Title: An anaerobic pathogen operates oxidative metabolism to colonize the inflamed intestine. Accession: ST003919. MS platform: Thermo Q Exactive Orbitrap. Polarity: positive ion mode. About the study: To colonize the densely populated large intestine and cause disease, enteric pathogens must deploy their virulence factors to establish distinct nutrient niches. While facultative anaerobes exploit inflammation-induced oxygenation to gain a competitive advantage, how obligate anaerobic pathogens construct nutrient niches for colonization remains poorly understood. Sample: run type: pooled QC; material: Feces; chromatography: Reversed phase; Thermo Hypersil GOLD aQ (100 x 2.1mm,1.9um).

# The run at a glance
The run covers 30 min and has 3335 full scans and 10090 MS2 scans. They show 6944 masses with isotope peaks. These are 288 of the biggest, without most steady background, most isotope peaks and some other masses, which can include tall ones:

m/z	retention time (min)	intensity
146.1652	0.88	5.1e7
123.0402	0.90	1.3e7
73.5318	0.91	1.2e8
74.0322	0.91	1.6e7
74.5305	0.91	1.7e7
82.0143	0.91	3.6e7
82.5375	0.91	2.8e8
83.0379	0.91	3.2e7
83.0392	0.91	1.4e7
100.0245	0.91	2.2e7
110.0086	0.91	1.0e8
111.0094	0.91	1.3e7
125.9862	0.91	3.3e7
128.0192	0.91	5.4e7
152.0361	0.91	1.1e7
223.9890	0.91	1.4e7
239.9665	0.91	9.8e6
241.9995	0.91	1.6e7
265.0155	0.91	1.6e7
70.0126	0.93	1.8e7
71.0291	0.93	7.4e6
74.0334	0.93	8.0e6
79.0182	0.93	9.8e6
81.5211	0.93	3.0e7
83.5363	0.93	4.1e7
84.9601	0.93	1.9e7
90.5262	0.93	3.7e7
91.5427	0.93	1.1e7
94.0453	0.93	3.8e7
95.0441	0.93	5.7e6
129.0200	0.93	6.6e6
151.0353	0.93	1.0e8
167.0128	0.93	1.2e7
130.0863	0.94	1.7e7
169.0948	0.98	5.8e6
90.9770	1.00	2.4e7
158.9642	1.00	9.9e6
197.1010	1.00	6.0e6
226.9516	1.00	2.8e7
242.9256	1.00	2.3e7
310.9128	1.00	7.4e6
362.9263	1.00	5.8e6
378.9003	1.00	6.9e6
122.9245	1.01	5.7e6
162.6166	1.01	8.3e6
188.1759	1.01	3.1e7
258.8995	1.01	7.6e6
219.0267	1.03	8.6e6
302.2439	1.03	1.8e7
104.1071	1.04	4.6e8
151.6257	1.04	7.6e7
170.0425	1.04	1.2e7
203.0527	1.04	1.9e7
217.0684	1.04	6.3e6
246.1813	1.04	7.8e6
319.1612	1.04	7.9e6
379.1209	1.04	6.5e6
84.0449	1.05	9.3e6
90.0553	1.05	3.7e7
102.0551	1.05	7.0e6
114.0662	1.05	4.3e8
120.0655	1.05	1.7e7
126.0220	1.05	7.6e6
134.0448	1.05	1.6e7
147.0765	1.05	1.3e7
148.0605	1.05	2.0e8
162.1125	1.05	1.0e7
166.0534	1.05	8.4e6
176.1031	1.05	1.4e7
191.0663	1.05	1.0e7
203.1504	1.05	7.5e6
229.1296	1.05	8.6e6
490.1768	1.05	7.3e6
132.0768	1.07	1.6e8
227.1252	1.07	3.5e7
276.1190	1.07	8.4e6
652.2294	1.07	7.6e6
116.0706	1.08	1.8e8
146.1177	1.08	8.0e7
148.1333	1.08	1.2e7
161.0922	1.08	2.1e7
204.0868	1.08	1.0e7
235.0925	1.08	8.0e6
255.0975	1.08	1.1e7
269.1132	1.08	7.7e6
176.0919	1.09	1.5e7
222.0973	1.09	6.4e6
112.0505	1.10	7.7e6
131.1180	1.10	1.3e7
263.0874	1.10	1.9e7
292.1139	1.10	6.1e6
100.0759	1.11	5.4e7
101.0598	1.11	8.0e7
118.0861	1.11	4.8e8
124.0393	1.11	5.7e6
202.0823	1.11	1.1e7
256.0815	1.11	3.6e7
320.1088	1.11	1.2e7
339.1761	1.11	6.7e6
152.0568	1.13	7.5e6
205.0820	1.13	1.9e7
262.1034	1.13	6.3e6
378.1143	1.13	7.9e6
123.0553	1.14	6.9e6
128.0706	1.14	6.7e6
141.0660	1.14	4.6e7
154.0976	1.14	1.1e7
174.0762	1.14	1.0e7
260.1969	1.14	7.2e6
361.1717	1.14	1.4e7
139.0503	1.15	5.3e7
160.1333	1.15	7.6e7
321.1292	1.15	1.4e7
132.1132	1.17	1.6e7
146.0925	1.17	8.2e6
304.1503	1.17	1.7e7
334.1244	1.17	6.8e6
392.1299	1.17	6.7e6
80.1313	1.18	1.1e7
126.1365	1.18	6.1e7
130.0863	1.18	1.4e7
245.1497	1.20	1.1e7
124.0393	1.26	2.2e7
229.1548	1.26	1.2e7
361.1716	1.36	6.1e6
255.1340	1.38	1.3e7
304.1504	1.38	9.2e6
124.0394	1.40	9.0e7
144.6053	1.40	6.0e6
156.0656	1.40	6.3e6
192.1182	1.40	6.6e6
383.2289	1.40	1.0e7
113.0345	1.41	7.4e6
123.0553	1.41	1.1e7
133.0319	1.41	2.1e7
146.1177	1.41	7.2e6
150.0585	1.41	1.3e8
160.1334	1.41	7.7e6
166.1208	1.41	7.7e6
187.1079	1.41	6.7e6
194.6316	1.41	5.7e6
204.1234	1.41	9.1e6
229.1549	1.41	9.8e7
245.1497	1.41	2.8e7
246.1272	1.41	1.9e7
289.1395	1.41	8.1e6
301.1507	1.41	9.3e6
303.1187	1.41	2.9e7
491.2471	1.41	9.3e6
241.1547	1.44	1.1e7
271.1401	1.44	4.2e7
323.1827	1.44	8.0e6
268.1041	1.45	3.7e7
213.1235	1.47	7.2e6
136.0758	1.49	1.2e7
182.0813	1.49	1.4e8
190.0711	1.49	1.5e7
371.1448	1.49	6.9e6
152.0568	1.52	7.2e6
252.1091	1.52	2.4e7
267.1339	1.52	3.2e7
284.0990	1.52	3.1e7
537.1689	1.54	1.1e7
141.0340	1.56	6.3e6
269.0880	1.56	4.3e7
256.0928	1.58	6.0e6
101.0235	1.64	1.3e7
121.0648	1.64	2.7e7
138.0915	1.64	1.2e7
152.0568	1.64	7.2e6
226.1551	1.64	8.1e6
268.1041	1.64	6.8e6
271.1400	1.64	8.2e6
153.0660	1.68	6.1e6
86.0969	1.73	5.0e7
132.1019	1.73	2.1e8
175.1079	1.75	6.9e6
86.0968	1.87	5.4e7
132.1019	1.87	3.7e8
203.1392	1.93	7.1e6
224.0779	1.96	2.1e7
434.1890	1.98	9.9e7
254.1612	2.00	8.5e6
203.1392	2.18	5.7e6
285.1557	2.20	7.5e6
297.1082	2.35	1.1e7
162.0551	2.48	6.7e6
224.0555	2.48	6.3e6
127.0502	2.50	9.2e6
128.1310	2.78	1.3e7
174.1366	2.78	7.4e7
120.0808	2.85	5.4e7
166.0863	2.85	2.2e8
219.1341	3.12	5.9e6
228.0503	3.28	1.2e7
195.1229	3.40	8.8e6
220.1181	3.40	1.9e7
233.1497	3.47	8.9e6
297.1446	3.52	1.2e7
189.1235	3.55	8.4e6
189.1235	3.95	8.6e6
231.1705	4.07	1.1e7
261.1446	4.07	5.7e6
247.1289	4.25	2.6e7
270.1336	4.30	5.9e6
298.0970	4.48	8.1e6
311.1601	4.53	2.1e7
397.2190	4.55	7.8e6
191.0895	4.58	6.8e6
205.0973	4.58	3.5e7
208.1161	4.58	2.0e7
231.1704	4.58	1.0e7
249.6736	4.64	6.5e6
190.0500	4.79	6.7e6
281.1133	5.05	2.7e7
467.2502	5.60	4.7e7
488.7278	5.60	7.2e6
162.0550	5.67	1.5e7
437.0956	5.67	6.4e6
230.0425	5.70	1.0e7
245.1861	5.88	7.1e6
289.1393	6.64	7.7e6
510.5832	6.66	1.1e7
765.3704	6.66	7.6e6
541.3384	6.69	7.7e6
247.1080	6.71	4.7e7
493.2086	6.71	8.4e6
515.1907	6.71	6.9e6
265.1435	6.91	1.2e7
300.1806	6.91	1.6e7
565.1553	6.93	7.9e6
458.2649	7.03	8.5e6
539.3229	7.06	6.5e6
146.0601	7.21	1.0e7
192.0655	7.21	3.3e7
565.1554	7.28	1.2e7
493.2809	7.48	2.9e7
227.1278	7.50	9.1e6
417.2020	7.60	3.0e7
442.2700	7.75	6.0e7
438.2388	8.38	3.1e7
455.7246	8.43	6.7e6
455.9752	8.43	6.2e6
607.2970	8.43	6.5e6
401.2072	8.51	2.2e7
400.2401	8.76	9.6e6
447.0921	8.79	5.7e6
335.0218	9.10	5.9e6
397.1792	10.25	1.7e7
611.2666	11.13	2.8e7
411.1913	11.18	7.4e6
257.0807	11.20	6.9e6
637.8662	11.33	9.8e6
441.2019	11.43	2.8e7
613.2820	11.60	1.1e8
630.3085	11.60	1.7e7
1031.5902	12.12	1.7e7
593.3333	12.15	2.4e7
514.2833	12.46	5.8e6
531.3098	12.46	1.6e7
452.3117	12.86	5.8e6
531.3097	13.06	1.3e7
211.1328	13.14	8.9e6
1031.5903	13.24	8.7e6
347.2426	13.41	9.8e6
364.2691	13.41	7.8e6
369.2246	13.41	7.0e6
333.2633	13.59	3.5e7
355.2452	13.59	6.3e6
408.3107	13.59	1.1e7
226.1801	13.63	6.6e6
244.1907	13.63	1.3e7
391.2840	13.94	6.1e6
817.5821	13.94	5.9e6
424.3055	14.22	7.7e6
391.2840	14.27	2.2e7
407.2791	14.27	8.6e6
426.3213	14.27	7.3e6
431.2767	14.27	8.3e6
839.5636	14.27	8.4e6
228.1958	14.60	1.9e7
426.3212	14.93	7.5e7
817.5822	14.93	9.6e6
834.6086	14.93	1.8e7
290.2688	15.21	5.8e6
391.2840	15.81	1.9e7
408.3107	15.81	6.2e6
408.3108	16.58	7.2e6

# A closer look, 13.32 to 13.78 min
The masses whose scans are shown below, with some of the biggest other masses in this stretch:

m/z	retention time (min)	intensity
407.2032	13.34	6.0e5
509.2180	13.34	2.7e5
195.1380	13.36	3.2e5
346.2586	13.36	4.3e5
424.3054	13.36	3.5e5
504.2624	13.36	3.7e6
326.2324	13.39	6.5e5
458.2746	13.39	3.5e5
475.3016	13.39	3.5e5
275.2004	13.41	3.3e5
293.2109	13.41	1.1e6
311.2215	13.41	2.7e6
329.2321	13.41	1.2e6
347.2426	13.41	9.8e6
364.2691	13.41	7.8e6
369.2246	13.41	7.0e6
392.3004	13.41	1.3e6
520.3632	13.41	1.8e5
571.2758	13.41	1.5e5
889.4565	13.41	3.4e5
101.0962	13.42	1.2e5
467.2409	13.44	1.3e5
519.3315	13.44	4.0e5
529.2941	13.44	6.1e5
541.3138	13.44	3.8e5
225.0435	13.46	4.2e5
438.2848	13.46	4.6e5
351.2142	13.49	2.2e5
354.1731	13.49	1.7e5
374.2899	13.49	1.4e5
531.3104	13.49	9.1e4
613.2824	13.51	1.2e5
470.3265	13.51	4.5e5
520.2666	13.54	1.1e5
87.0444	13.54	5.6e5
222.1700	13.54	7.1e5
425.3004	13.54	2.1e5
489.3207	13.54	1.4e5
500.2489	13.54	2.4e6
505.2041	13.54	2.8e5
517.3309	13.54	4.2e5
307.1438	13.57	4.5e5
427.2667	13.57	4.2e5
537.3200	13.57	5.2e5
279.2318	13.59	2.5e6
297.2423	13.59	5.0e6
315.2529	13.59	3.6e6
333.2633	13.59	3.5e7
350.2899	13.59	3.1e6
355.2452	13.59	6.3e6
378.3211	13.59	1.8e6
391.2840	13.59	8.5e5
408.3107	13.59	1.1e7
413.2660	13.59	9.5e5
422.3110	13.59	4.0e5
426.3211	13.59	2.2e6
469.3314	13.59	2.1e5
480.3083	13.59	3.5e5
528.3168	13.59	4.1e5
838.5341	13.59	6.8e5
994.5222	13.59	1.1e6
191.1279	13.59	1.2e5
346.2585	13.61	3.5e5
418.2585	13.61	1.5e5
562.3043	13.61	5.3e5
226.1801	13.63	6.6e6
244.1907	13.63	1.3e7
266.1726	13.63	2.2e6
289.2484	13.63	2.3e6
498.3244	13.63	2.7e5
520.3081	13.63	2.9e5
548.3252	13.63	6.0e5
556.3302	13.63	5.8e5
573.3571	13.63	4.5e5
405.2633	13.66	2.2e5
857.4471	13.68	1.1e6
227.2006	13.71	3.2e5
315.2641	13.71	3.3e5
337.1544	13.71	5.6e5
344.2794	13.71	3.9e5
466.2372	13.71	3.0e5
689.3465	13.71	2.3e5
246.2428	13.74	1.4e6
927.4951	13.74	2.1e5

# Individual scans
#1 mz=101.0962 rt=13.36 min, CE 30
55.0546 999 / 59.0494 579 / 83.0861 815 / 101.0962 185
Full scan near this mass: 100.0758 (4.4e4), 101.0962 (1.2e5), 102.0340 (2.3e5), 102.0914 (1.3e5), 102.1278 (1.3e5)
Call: Likely formula C6H12O ([M+H]+, ion C6H13O+). Estimated probability 0.73.
Annotated peaks: 55.0546 C4H7+ loss of C2H6O; 59.0494 C3H7O+ loss of C3H6; 83.0861 C6H11+ loss of H2O; 101.0962 C6H13O+ (precursor)

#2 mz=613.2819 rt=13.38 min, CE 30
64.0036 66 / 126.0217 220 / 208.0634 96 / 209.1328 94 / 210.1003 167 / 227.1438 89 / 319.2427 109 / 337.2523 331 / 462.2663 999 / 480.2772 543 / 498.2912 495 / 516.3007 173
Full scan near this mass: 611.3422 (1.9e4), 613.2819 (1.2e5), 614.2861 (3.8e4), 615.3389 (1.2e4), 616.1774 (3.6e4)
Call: [M+NH4]+ of C26H45NO10S2; a weak lead is 3-Sulfocholyltaurine, CC(CCC(=O)NCCS(=O)(=O)O)C1CCC2C3C(O)CC4CC(OS(=O)(=O)O)CCC4(C)C3CC(O)C12C or something close to it. Estimated probability 0.52. Likely class: Steroids and steroid derivatives.
Annotated peaks: 126.0217 C2H8NO3S+; 210.1003 C10H14N2O3+•; 227.1438 C16H19O+; 498.2912 C23H48NO6S2+; 516.3007 C26H46NO7S+ loss of H3NO3S
Possible structures for C26H45NO10S2 [M+NH4]+ (probability): 3-Sulfocholyltaurine, CC(CCC(=O)NCCS(=O)(=O)O)C1CCC2C3C(O)CC4CC(OS(=O)(=O)O)CCC4(C)C3CC(O)C12C, p=0.25; CC(CCC(=O)NCCS(=O)(=O)O)C1CCC2C3C(OS(=O)(=O)O)CC4CC(O)CCC4(C)C3CC(O)C12C, p=0.10; CC(CCC(=O)NCCS(=O)(=O)O)C1CCC2C3C(OS(=O)(=O)O)C(O)C4CC(O)CCC4(C)C3CCC12C, p=0.04; not listed, p=0.61

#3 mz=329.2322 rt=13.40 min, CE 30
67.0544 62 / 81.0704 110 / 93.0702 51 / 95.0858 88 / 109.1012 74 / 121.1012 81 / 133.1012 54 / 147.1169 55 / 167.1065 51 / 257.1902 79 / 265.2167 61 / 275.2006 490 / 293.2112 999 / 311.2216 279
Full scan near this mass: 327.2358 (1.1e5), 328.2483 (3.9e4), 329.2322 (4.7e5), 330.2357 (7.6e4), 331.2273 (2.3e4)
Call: Composition C18H33O5+; not identified further. Estimated probability 1.00. Likely class: Fatty Acyls.
Annotated peaks: 67.0544 C5H7+; 81.0704 C6H9+; 93.0702 C7H9+; 95.0858 C7H11+; 109.1012 C8H13+; 121.1012 C9H13+; 133.1012 C10H13+; 147.1169 C11H15+; 167.1065 C10H15O2+; 257.1902 C18H25O+; 265.2167 C17H29O2+ loss of CH2O2 + H2O; 275.2006 C18H27O2+ loss of 3 H2O; 293.2112 C18H29O3+ loss of 2 H2O; 311.2216 C18H31O4+ loss of H2O

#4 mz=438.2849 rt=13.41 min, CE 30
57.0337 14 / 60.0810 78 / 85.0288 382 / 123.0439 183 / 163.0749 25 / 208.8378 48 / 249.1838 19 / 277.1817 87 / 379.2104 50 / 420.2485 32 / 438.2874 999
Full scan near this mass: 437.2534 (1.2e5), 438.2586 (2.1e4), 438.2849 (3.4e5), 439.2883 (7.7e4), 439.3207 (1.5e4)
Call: Lipid: CAR 17:4;O2 (C24H39NO6, [M+H]+).
Annotated peaks: 60.0810 C3H10N+; 85.0288 C4H5O2+; 123.0439 C7H7O2+; 163.0749 C10H11O2+; 438.2874 C24H40NO6+ (precursor)

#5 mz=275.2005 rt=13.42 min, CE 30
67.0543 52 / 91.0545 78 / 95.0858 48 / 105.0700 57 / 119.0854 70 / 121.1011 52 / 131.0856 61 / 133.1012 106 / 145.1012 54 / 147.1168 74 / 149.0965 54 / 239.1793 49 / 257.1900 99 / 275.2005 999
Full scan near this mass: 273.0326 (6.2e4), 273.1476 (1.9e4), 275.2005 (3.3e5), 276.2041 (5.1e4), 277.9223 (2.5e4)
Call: Appears at about the same time as scan 3, which has this ion among its fragments, so it may be a piece broken off in the ion source. Going by this scan only: Composition C18H27O2+; not identified further. Estimated probability 1.00. Likely class: Fatty Acyls. May be an in-source fragment.
Annotated peaks: 67.0543 C5H7+; 91.0545 C7H7+; 95.0858 C7H11+; 105.0700 C8H9+; 119.0854 C9H11+; 121.1011 C9H13+; 131.0856 C10H11+; 133.1012 C10H13+; 145.1012 C11H13+; 147.1168 C11H15+; 149.0965 C10H13O+; 239.1793 C18H23+ loss of 2 H2O; 257.1900 C18H25O+ loss of H2O; 275.2005 C18H27O2+ (precursor)

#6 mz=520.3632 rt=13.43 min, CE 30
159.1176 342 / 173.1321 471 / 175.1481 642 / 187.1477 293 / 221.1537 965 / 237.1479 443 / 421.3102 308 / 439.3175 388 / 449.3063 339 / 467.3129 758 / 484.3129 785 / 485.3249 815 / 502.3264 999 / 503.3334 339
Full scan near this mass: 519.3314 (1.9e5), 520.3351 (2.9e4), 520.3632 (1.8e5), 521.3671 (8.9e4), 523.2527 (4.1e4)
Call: Likely formula C30H46O6 ([M+NH4]+, ion C30H50NO6+). Estimated probability 0.98.
Annotated peaks: 159.1176 C12H15+; 173.1321 C13H17+; 175.1481 C13H19+; 187.1477 C14H19+; 221.1537 C14H21O2+; 237.1479 C14H21O3+; 421.3102 C29H41O2+; 449.3063 C30H41O3+; 485.3249 C30H45O5+ loss of H2O + NH3

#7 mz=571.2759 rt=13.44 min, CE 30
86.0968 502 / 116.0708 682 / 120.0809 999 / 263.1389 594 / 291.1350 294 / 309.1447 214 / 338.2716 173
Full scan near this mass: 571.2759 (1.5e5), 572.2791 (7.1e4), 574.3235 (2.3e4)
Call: Small ions: 120.0809 C8H10N+, 116.0708 C5H10NO2+, 86.0968 C5H12N+. Commonly read as 120.0809 (phenylalanine immonium), 86.0968 (leucine or isoleucine immonium), though other structures fit. Formula candidates: C29H39N4O8+, score 0.24.

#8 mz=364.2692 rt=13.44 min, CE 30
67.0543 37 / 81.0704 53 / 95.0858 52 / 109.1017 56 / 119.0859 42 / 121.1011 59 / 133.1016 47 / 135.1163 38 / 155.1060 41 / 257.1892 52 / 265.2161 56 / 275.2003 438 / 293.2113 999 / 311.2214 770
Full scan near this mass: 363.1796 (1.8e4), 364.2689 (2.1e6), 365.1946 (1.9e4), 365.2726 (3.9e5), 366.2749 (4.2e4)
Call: Likely formula C18H34O6 ([M+NH4]+, ion C18H38NO6+). Estimated probability 0.96.
Annotated peaks: 81.0704 C6H9+; 95.0858 C7H11+; 109.1017 C8H13+; 119.0859 C9H11+; 121.1011 C9H13+; 133.1016 C10H13+; 155.1060 C9H15O2+; 265.2161 C17H29O2+; 275.2003 C18H27O2+; 293.2113 C18H29O3+; 311.2214 C18H31O4+ loss of 2 H2O + NH3

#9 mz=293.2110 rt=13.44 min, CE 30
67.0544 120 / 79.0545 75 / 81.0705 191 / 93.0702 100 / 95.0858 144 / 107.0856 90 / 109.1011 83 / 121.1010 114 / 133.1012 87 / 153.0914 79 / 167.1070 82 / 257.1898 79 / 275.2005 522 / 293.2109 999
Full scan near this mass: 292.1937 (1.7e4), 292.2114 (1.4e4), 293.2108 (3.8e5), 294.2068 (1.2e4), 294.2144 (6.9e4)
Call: Comes out with scan 8, whose fragments include this mass, so it may be a piece formed before the scan. Without that clue: Composition C18H29O3+; not identified further. Estimated probability 1.00. Likely class: Fatty Acyls.
Annotated peaks: 67.0544 C5H7+; 79.0545 C6H7+; 81.0705 C6H9+; 93.0702 C7H9+; 95.0858 C7H11+; 107.0856 C8H11+; 109.1011 C8H13+; 121.1010 C9H13+; 133.1012 C10H13+; 153.0914 C9H13O2+; 167.1070 C10H15O2+; 257.1898 C18H25O+ loss of 2 H2O; 275.2005 C18H27O2+ loss of H2O; 293.2109 C18H29O3+ (precursor)

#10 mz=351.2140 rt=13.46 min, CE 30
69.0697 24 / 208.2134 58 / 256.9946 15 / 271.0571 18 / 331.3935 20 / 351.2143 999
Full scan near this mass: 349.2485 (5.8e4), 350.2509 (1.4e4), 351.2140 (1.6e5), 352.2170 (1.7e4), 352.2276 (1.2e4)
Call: Best ion formula, uncertain: C18H32NaO5+. Another ion of the same compound would help confirm this.

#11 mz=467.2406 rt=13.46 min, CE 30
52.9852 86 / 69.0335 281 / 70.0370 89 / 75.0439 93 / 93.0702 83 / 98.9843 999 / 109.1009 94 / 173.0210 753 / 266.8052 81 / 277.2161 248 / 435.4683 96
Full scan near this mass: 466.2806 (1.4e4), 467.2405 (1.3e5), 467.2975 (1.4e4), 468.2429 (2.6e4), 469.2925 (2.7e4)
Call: Tentatively the lipid LPG 15:2 (C21H39O9P, [M+H]+). Estimated probability 0.60.
Annotated peaks: 69.0335 C4H5O+; 75.0439 C3H7O2+; 93.0702 C7H9+; 98.9843 H4O4P+; 109.1009 C8H13+; 173.0210 C3H10O6P+; 277.2161 C18H29O2+

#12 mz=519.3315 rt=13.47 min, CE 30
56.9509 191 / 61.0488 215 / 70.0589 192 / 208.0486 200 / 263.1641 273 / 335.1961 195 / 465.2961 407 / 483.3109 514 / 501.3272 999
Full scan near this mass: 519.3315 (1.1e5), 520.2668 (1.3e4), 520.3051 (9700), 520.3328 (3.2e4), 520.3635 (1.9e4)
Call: [M+H]+ of C30H46O7, probably Ganoderic Acid C2, CC(CC(=O)CC(C)C1CC(O)C2(C)C3=C(C(=O)CC12C)C1(C)CCC(O)C(C)(C)C1CC3O)C(=O)O.

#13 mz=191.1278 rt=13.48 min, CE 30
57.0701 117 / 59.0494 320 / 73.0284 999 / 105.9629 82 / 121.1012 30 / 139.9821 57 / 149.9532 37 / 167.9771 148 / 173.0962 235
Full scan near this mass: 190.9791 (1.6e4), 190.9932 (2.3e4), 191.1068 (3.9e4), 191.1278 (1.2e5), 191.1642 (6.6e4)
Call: Likely formula C9H18O4 ([M+H]+, ion C9H19O4+). Estimated probability 0.74. The spectrum may be mixed.
Annotated peaks: 57.0701 C4H9+; 59.0494 C3H7O+; 73.0284 C3H5O2+
Possible structures for C9H18O4 [M+H]+ (probability): 2-(2-butoxyethoxy)ethyl formate, CCCCOCCOCCOC=O, p=0.13; not listed, p=0.87

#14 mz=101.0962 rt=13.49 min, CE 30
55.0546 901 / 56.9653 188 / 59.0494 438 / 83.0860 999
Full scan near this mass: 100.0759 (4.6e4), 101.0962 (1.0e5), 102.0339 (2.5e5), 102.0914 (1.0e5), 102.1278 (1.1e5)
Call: Likely formula C6H12O ([M+H]+, ion C6H13O+). Estimated probability 0.73.
Annotated peaks: 55.0546 C4H7+ loss of C2H6O; 59.0494 C3H7O+ loss of C3H6; 83.0860 C6H11+ loss of H2O

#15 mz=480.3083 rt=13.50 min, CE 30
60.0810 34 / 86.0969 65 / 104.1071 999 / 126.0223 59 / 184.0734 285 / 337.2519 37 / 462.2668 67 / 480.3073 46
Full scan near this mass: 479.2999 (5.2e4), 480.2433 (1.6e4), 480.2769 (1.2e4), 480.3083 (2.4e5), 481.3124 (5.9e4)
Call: Tentatively the lipid LPC 15:1 (C23H46NO7P, [M+H]+). Estimated probability 0.55.
Annotated peaks: 86.0969 C5H12N+; 104.1071 C5H14NO+; 184.0734 C5H15NO4P+; 480.3073 C23H47NO7P+ (precursor)

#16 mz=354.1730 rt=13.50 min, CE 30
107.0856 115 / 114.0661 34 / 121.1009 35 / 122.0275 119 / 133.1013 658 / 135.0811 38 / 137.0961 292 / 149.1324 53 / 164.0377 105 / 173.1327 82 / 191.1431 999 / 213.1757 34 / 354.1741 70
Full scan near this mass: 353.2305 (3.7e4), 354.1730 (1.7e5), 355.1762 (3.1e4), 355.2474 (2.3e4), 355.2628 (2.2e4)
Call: Likely formula C18H27NO4S ([M+H]+, ion C18H28NO4S+). Estimated probability 0.82.
Annotated peaks: 107.0856 C8H11+; 122.0275 C3H8NO2S+; 133.1013 C10H13+; 137.0961 C9H13O+; 149.1324 C11H17+; 164.0377 C5H10NO3S+; 173.1327 C13H17+; 191.1431 C13H19O+; 354.1741 C18H28NO4S+ (precursor)

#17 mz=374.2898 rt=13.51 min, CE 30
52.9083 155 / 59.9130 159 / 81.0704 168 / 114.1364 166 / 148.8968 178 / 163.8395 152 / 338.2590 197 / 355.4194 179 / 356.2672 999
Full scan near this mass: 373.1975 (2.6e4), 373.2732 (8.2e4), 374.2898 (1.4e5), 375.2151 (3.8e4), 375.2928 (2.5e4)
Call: Composition C20H40NO5+; not identified further. Another ion of the same compound would help confirm this. Much of the strong signal is not assigned to this ion.

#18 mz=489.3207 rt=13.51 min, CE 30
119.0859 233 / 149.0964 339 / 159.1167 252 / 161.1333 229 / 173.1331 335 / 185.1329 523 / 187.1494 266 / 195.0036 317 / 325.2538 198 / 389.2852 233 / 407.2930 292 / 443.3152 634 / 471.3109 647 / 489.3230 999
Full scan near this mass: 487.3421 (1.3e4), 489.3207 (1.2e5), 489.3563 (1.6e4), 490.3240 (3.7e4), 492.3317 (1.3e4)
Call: Likely formula C29H44O6 ([M+H]+, ion C29H45O6+). Estimated probability 0.73.
Annotated peaks: 119.0859 C9H11+; 149.0964 C10H13O+; 159.1167 C12H15+; 161.1333 C12H17+; 173.1331 C13H17+; 185.1329 C14H17+; 325.2538 C23H33O+; 389.2852 C28H37O+; 443.3152 C28H43O4+ loss of CH2O2; 471.3109 C29H43O5+ loss of H2O; 489.3230 C29H45O6+ (precursor)

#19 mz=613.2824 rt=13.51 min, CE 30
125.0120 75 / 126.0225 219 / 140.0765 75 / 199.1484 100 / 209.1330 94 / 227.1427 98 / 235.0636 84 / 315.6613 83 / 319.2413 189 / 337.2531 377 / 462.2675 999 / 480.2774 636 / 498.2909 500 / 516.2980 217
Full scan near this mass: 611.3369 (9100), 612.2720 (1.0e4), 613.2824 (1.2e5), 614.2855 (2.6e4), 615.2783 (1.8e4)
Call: Composition C26H49N2O10S2+; not identified further.

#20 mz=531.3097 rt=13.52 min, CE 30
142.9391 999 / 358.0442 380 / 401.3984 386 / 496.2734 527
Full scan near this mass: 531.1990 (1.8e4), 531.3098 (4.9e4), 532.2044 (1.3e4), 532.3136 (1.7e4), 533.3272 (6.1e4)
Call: Best ion formula, uncertain: C26H47N2O7S+. This scan alone may not settle the call.

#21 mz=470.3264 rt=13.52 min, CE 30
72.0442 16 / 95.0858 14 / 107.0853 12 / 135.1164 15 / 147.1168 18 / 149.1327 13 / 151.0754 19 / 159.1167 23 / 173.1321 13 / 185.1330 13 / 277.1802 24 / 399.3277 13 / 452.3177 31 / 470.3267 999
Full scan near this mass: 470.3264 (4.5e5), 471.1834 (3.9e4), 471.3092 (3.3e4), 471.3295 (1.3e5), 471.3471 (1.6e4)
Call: Composition C29H44NO4+; not identified further. Estimated probability 0.99.
Annotated peaks: 72.0442 C3H6NO+; 95.0858 C7H11+; 107.0853 C8H11+; 135.1164 C10H15+; 147.1168 C11H15+; 149.1327 C11H17+; 151.0754 C9H11O2+; 159.1167 C12H15+; 173.1321 C13H17+; 185.1330 C14H17+; 277.1802 C17H25O3+; 452.3177 C29H42NO3+ loss of H2O; 470.3267 C29H44NO4+ (precursor)

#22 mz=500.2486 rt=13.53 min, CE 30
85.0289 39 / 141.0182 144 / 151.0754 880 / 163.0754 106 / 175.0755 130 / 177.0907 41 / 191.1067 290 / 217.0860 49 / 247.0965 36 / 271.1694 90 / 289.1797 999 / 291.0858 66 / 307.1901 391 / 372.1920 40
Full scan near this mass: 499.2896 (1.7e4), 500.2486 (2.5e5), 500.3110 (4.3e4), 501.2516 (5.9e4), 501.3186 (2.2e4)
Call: Likely formula C24H34O10 ([M+NH4]+, ion C24H38NO10+). Estimated probability 0.98.
Annotated peaks: 141.0182 C6H5O4+; 151.0754 C9H11O2+; 163.0754 C10H11O2+; 175.0755 C11H11O2+; 177.0907 C11H13O2+; 191.1067 C12H15O2+; 217.0860 C13H13O3+; 271.1694 C18H23O2+; 289.1797 C18H25O3+; 307.1901 C18H27O4+

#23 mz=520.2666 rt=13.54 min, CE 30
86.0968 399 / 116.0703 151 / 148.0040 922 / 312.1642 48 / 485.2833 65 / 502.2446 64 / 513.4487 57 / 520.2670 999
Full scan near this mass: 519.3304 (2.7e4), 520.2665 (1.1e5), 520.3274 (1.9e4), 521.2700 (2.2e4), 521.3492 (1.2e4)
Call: Small ions: 116.0703 C5H10NO2+, 86.0968 C5H12N+. Commonly read as 86.0968 (leucine or isoleucine immonium), though other structures fit.

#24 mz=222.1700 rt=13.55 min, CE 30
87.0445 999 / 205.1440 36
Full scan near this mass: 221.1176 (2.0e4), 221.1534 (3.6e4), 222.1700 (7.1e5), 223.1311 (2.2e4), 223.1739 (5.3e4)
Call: Composition C10H24NO4+; not identified further. Estimated probability 0.99.
Annotated peaks: 87.0445 C4H7O2+

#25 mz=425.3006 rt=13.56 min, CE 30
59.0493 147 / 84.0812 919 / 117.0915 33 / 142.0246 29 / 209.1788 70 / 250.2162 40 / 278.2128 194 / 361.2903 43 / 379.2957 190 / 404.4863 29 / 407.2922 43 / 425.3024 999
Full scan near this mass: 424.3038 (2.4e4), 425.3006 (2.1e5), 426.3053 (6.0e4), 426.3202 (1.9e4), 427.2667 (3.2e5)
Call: Composition C23H41N2O5+; not identified further. Estimated probability 0.99.
Annotated peaks: 59.0493 C3H7O+; 84.0812 C5H10N+; 250.2162 C16H28NO+; 379.2957 C22H39N2O3+ loss of CH2O2; 407.2922 C23H39N2O4+ loss of H2O; 425.3024 C23H41N2O5+ (precursor)

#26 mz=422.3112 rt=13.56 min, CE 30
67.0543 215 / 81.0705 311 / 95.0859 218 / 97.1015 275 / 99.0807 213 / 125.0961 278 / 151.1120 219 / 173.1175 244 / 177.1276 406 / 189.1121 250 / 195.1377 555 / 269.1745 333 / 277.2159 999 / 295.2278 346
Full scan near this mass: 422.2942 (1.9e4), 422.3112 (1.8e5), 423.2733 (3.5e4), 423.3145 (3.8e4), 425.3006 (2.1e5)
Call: Likely the lipid MG 18:1;O3 (C21H40O7, [M+NH4]+). Estimated probability 0.80.
Annotated peaks: 67.0543 C5H7+; 81.0705 C6H9+; 95.0859 C7H11+; 97.1015 C7H13+; 99.0807 C6H11O+; 125.0961 C8H13O+; 151.1120 C10H15O+; 173.1175 C9H17O3+; 177.1276 C12H17O+; 189.1121 C9H17O4+; 195.1377 C12H19O2+; 277.2159 C18H29O2+; 295.2278 C18H31O3+

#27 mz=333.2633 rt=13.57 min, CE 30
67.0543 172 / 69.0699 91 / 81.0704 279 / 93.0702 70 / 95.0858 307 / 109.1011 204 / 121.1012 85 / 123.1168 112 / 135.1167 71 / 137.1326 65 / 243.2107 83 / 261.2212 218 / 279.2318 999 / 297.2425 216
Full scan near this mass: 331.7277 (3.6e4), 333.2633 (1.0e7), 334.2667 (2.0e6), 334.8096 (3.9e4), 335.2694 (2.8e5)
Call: Level 3: related to the [M+H]+ ion of 13,14-dihydro Prostaglandin F1-alpha, CCCCCC(O)CCC1C(O)CC(O)C1CCCCCCC(=O)O, with -C2H2 (-26.0157 Da). Formula C18H36O5, [M+H]+. Reads as C2H2 fewer. The link is tentative.
Annotated peaks: 67.0543 C5H7+; 69.0699 C5H9+; 81.0704 C6H9+; 93.0702 C7H9+; 95.0858 C7H11+; 109.1011 C8H13+; 121.1012 C9H13+; 123.1168 C9H15+; 135.1167 C10H15+; 137.1326 C10H17+; 243.2107 C18H27+; 261.2212 C18H29O+; 279.2318 C18H31O2+ loss of 3 H2O; 297.2425 C18H33O3+ loss of 2 H2O

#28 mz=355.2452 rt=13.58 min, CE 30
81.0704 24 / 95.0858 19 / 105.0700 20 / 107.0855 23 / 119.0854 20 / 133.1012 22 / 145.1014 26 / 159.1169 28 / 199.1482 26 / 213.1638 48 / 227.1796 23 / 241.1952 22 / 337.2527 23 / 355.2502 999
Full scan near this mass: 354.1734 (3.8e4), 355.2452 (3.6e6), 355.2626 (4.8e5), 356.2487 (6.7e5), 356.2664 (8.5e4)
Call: Appears at about the same time as scan 27, and the two masses fit one molecule, C18H36O5, as [M+H]+ there and [M+Na]+ here. From this scan alone: Small ions: 159.1169 C12H15+, 145.1014 C11H13+, 133.1012 C10H13+, 119.0854 C9H11+, 107.0855 C8H11+, 105.0700 C8H9+, 95.0858 C7H11+, 81.0704 C6H9+.

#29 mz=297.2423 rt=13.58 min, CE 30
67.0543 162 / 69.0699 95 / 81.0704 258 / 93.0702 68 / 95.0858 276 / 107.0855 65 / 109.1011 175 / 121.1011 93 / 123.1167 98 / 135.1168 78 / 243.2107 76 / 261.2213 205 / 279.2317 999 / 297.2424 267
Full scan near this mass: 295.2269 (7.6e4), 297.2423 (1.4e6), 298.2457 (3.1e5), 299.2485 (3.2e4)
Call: Comes out with scan 27, and the two masses fit one molecule, C18H36O5, as [M+H]+ there and [M+H-2H2O]+ here. So this ion is probably C18H33O3+.
Annotated peaks: 67.0543 C5H7+; 69.0699 C5H9+; 81.0704 C6H9+; 93.0702 C7H9+; 95.0858 C7H11+; 107.0855 C8H11+; 109.1011 C8H13+; 121.1011 C9H13+; 123.1167 C9H15+; 135.1168 C10H15+; 243.2107 C18H27+ loss of 3 H2O; 261.2213 C18H29O+ loss of 2 H2O; 279.2317 C18H31O2+ loss of H2O; 297.2424 C18H33O3+ (precursor)

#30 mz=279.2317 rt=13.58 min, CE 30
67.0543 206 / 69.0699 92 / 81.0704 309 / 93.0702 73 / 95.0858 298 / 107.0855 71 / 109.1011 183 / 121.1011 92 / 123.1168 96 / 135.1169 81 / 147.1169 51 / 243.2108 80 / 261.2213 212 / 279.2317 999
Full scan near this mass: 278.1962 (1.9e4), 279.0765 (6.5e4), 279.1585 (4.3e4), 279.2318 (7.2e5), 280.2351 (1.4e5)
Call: Comes out with scan 27, whose fragments include this mass, so it may be a piece formed before the scan. Without that clue: Composition C18H31O2+; not identified further. Estimated probability 1.00. Likely class: Fatty Acyls. May be an in-source fragment.
Annotated peaks: 67.0543 C5H7+; 69.0699 C5H9+; 81.0704 C6H9+; 93.0702 C7H9+; 95.0858 C7H11+; 107.0855 C8H11+; 109.1011 C8H13+; 121.1011 C9H13+; 123.1168 C9H15+; 135.1169 C10H15+; 147.1169 C11H15+; 243.2108 C18H27+ loss of 2 H2O; 261.2213 C18H29O+ loss of H2O; 279.2317 C18H31O2+ (precursor)

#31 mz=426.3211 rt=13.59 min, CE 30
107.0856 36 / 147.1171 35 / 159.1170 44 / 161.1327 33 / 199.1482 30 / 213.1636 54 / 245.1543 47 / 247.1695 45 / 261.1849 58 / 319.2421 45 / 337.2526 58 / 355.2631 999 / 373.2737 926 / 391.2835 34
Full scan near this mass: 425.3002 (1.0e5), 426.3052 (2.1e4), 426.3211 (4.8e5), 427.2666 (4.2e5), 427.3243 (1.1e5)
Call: Level 2: cholic acid | C24H40O5 | [M+NH4]+ | CC(CCC(=O)O)C1CCC2C3C(O)CC4CC(O)CCC4(C)C3CC(O)C12C.
Annotated peaks: 107.0856 C8H11+; 147.1171 C11H15+; 159.1170 C12H15+; 161.1327 C12H17+; 199.1482 C15H19+; 213.1636 C16H21+; 337.2526 C24H33O+; 355.2631 C24H35O2+; 373.2737 C24H37O3+ loss of 2 H2O + NH3; 391.2835 C24H39O4+ loss of H2O + NH3

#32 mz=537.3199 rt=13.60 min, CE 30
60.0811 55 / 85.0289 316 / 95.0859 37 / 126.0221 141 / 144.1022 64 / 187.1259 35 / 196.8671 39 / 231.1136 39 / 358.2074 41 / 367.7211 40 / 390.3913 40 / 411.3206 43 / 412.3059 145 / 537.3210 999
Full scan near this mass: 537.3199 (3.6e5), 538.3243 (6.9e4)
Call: Likely formula C25H48N2O8S ([M+H]+, ion C25H49N2O8S+). Estimated probability 0.92. Likely class: Fatty Acyls. This scan alone may not settle the call.
Annotated peaks: 60.0811 C3H10N+; 85.0289 C4H5O2+; 95.0859 C7H11+; 126.0221 C2H8NO3S+; 144.1022 C7H14NO2+; 187.1259 C9H19N2S+; 231.1136 C13H15N2O2+; 411.3206 C23H43N2O4+; 412.3059 C23H42NO5+; 537.3210 C25H49N2O8S+ (precursor)
Possible structures for C25H48N2O8S [M+H]+ (probability): C[N+](C)(C)CC(CC(=O)[O-])OC(=O)CCCCCCCCCCCCCCC(=O)NCCS(=O)(=O)O (in silico), p=0.19; not listed, p=0.81

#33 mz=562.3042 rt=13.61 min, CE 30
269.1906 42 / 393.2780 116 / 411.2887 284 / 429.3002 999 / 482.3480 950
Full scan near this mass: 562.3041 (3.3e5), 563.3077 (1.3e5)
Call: Best ion formula, uncertain: C27H48NO9S+.

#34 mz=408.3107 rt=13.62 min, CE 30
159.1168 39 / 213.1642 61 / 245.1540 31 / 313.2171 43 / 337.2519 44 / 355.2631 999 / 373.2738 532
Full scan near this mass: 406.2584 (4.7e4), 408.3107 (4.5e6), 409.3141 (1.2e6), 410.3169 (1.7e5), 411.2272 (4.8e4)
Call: Composition C24H42NO4+; not identified further. Estimated probability 1.00. Likely class: Steroids and steroid derivatives.
Annotated peaks: 213.1642 C16H21+; 313.2171 C21H29O2+; 337.2519 C24H33O+; 355.2631 C24H35O2+ loss of 2 H2O + NH3; 373.2738 C24H37O3+ loss of H2O + NH3

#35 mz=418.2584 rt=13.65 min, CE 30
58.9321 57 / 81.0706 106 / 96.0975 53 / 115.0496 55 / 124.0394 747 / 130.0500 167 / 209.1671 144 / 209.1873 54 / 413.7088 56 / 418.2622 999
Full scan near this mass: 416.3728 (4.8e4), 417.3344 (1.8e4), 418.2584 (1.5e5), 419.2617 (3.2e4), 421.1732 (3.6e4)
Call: Small ions: 130.0500 C5H8NO3+, 124.0394 C6H6NO2+. Formula candidates: C24H36NO5+, score 0.28.

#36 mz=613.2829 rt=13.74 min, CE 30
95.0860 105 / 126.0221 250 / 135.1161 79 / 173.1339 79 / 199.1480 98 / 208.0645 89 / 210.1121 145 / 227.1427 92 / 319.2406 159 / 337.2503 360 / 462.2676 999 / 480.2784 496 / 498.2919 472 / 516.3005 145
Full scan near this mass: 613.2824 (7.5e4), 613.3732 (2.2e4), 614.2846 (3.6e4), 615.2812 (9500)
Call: Composition C26H49N2O10S2+; not identified further.

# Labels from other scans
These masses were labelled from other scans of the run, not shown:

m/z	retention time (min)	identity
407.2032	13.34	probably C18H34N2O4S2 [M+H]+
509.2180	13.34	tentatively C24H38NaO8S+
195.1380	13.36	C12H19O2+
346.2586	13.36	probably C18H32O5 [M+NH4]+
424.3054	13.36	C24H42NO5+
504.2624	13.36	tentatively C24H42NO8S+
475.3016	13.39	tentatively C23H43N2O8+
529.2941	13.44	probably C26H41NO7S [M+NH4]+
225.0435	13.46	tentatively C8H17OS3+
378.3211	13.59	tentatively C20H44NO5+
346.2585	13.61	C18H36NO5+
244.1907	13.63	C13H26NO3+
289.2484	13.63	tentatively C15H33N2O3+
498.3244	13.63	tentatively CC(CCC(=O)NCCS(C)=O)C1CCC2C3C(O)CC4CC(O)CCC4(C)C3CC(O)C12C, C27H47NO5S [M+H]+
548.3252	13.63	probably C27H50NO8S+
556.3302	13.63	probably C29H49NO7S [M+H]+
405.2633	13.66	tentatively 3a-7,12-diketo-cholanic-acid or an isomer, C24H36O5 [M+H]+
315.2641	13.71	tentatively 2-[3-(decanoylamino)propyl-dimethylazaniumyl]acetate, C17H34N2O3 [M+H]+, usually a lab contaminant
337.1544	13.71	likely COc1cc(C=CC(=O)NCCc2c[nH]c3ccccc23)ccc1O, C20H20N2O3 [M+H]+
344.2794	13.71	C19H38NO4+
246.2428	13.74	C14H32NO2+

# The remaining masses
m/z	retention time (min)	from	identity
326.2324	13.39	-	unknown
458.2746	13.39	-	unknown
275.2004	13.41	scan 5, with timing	C18H27O2+, probably an in-source fragment of the molecule that gives 364.2691 (C18H34O6)
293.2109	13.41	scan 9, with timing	C18H29O3+, probably an in-source fragment of the molecule that gives 364.2691 (C18H34O6)
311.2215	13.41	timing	probably [M+H-2H2O]+ of the molecule that gives 364.2691 (C18H34O6)
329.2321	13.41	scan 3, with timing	probably [M+H-H2O]+ of the molecule that gives 364.2691 (C18H34O6)
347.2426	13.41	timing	probably [M+H]+ of the molecule that gives 364.2691 (C18H34O6)
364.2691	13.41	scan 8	probably C18H34O6 [M+NH4]+
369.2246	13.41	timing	probably [M+Na]+ of the molecule that gives 364.2691 (C18H34O6)
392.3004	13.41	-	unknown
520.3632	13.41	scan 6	probably C30H46O6 [M+NH4]+
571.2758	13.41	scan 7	unknown
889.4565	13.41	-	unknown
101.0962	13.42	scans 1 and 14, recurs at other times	probably C6H12O [M+H]+ (perhaps background, or a peak's tail)
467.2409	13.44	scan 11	tentatively LPG 15:2, C21H39O9P [M+H]+
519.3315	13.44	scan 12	likely Ganoderic Acid C2, C30H46O7 [M+H]+
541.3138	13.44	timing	probably [M+Na]+ of the molecule that gives 519.3315 (likely Ganoderic Acid C2)
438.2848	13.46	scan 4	CAR 17:4;O2, C24H39NO6 [M+H]+
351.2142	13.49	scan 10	tentatively C18H32NaO5+
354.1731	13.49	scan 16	probably C18H27NO4S [M+H]+
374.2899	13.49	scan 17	probably C20H40NO5+ (the spectrum may be mixed)
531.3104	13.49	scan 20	tentatively C26H47N2O7S+
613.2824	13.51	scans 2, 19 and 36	tentatively 3-Sulfocholyltaurine or an isomer, C26H45NO10S2 [M+NH4]+
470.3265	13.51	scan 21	C29H44NO4+
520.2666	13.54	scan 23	unknown
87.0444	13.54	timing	probably an in-source fragment of the molecule that gives 222.1700 (C10H24NO4+)
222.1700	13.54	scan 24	C10H24NO4+
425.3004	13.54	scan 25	C23H41N2O5+
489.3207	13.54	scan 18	probably C29H44O6 [M+H]+
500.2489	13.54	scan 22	probably C24H34O10 [M+NH4]+
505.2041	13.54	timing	probably [M+Na]+ of the molecule that gives 500.2489 (C24H34O10)
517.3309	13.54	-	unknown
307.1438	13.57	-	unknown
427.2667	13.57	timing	probably [M+Na]+ of the molecule that gives 422.3110 (likely MG 18:1;O3)
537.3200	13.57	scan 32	probably C25H48N2O8S [M+H]+
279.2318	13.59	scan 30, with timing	C18H31O2+, probably an in-source fragment of the molecule that gives 333.2633 (C18H36O5)
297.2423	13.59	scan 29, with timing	probably [M+H-2H2O]+ of the molecule that gives 333.2633 (C18H36O5)
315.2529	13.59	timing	probably [M+H-H2O]+ of the molecule that gives 333.2633 (C18H36O5)
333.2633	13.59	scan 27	probably C18H36O5 [M+H]+
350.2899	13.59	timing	probably [M+NH4]+ of the molecule that gives 333.2633 (C18H36O5)
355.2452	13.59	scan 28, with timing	probably [M+Na]+ of the molecule that gives 333.2633 (C18H36O5)
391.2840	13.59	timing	probably [M+H-H2O]+ of the molecule that gives 426.3211 (putatively cholic acid)
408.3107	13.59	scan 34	C24H42NO4+
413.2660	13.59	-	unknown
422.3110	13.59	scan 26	likely MG 18:1;O3, C21H40O7 [M+NH4]+
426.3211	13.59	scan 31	putatively cholic acid, C24H40O5 [M+NH4]+
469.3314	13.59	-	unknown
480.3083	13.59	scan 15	tentatively LPC 15:1, C23H46NO7P [M+H]+
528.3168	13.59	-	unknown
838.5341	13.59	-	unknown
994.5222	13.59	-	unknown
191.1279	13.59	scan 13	probably C9H18O4 [M+H]+ (the spectrum may be mixed)
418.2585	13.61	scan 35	unknown
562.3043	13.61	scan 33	tentatively C27H48NO9S+
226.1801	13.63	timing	probably [M+H-H2O]+ of the molecule that gives 244.1907 (C13H25NO3)
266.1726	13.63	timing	probably [M+Na]+ of the molecule that gives 244.1907 (C13H25NO3)
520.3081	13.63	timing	probably [M+Na]+ of the molecule that gives 498.3244 (C27H47NO5S)
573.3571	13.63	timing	probably [M+NH4]+ of the molecule that gives 556.3302 (C29H49NO7S)
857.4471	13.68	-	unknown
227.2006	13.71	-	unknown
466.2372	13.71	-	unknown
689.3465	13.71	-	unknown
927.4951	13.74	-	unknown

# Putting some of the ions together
- At 13.41 min, 7 masses probably come from one molecule, C18H34O6: 364.2691 [M+NH4]+, 347.2426 [M+H]+, 369.2246 [M+Na]+, 329.2321 [M+H-H2O]+, 311.2215 [M+H-2H2O]+, 275.2004 fragment and 293.2109 fragment.
- At 13.44 min, 2 masses probably come from one molecule, likely Ganoderic Acid C2 (C30H46O7): 519.3315 [M+H]+ and 541.3138 [M+Na]+.
- At 13.54 min, 2 masses probably come from one molecule, C24H34O10: 500.2489 [M+NH4]+ and 505.2041 [M+Na]+.
- At 13.59 min, 2 masses probably come from one molecule, putatively cholic acid (C24H40O5): 426.3211 [M+NH4]+ and 391.2840 [M+H-H2O]+.
- At 13.59 min, 2 masses probably come from one molecule, likely MG 18:1;O3 (C21H40O7): 422.3110 [M+NH4]+ and 427.2667 [M+Na]+.
- At 13.59 min, 6 masses probably come from one molecule, C18H36O5: 333.2633 [M+H]+, 355.2452 [M+Na]+, 350.2899 [M+NH4]+, 315.2529 [M+H-H2O]+, 297.2423 [M+H-2H2O]+ and 279.2318 fragment.
- At 13.63 min, 2 masses probably come from one molecule, tentatively CC(CCC(=O)NCCS(C)=O)C1CCC2C3C(O)CC4CC(O)CCC4(C)C3CC(O)C12C (C27H47NO5S): 498.3244 [M+H]+ and 520.3081 [M+Na]+.
- At 13.63 min, 2 masses probably come from one molecule, C29H49NO7S: 556.3302 [M+H]+ and 573.3571 [M+NH4]+.
- At 13.63 min, 3 masses probably come from one molecule, C13H25NO3: 244.1907 [M+H]+, 266.1726 [M+Na]+ and 226.1801 [M+H-H2O]+.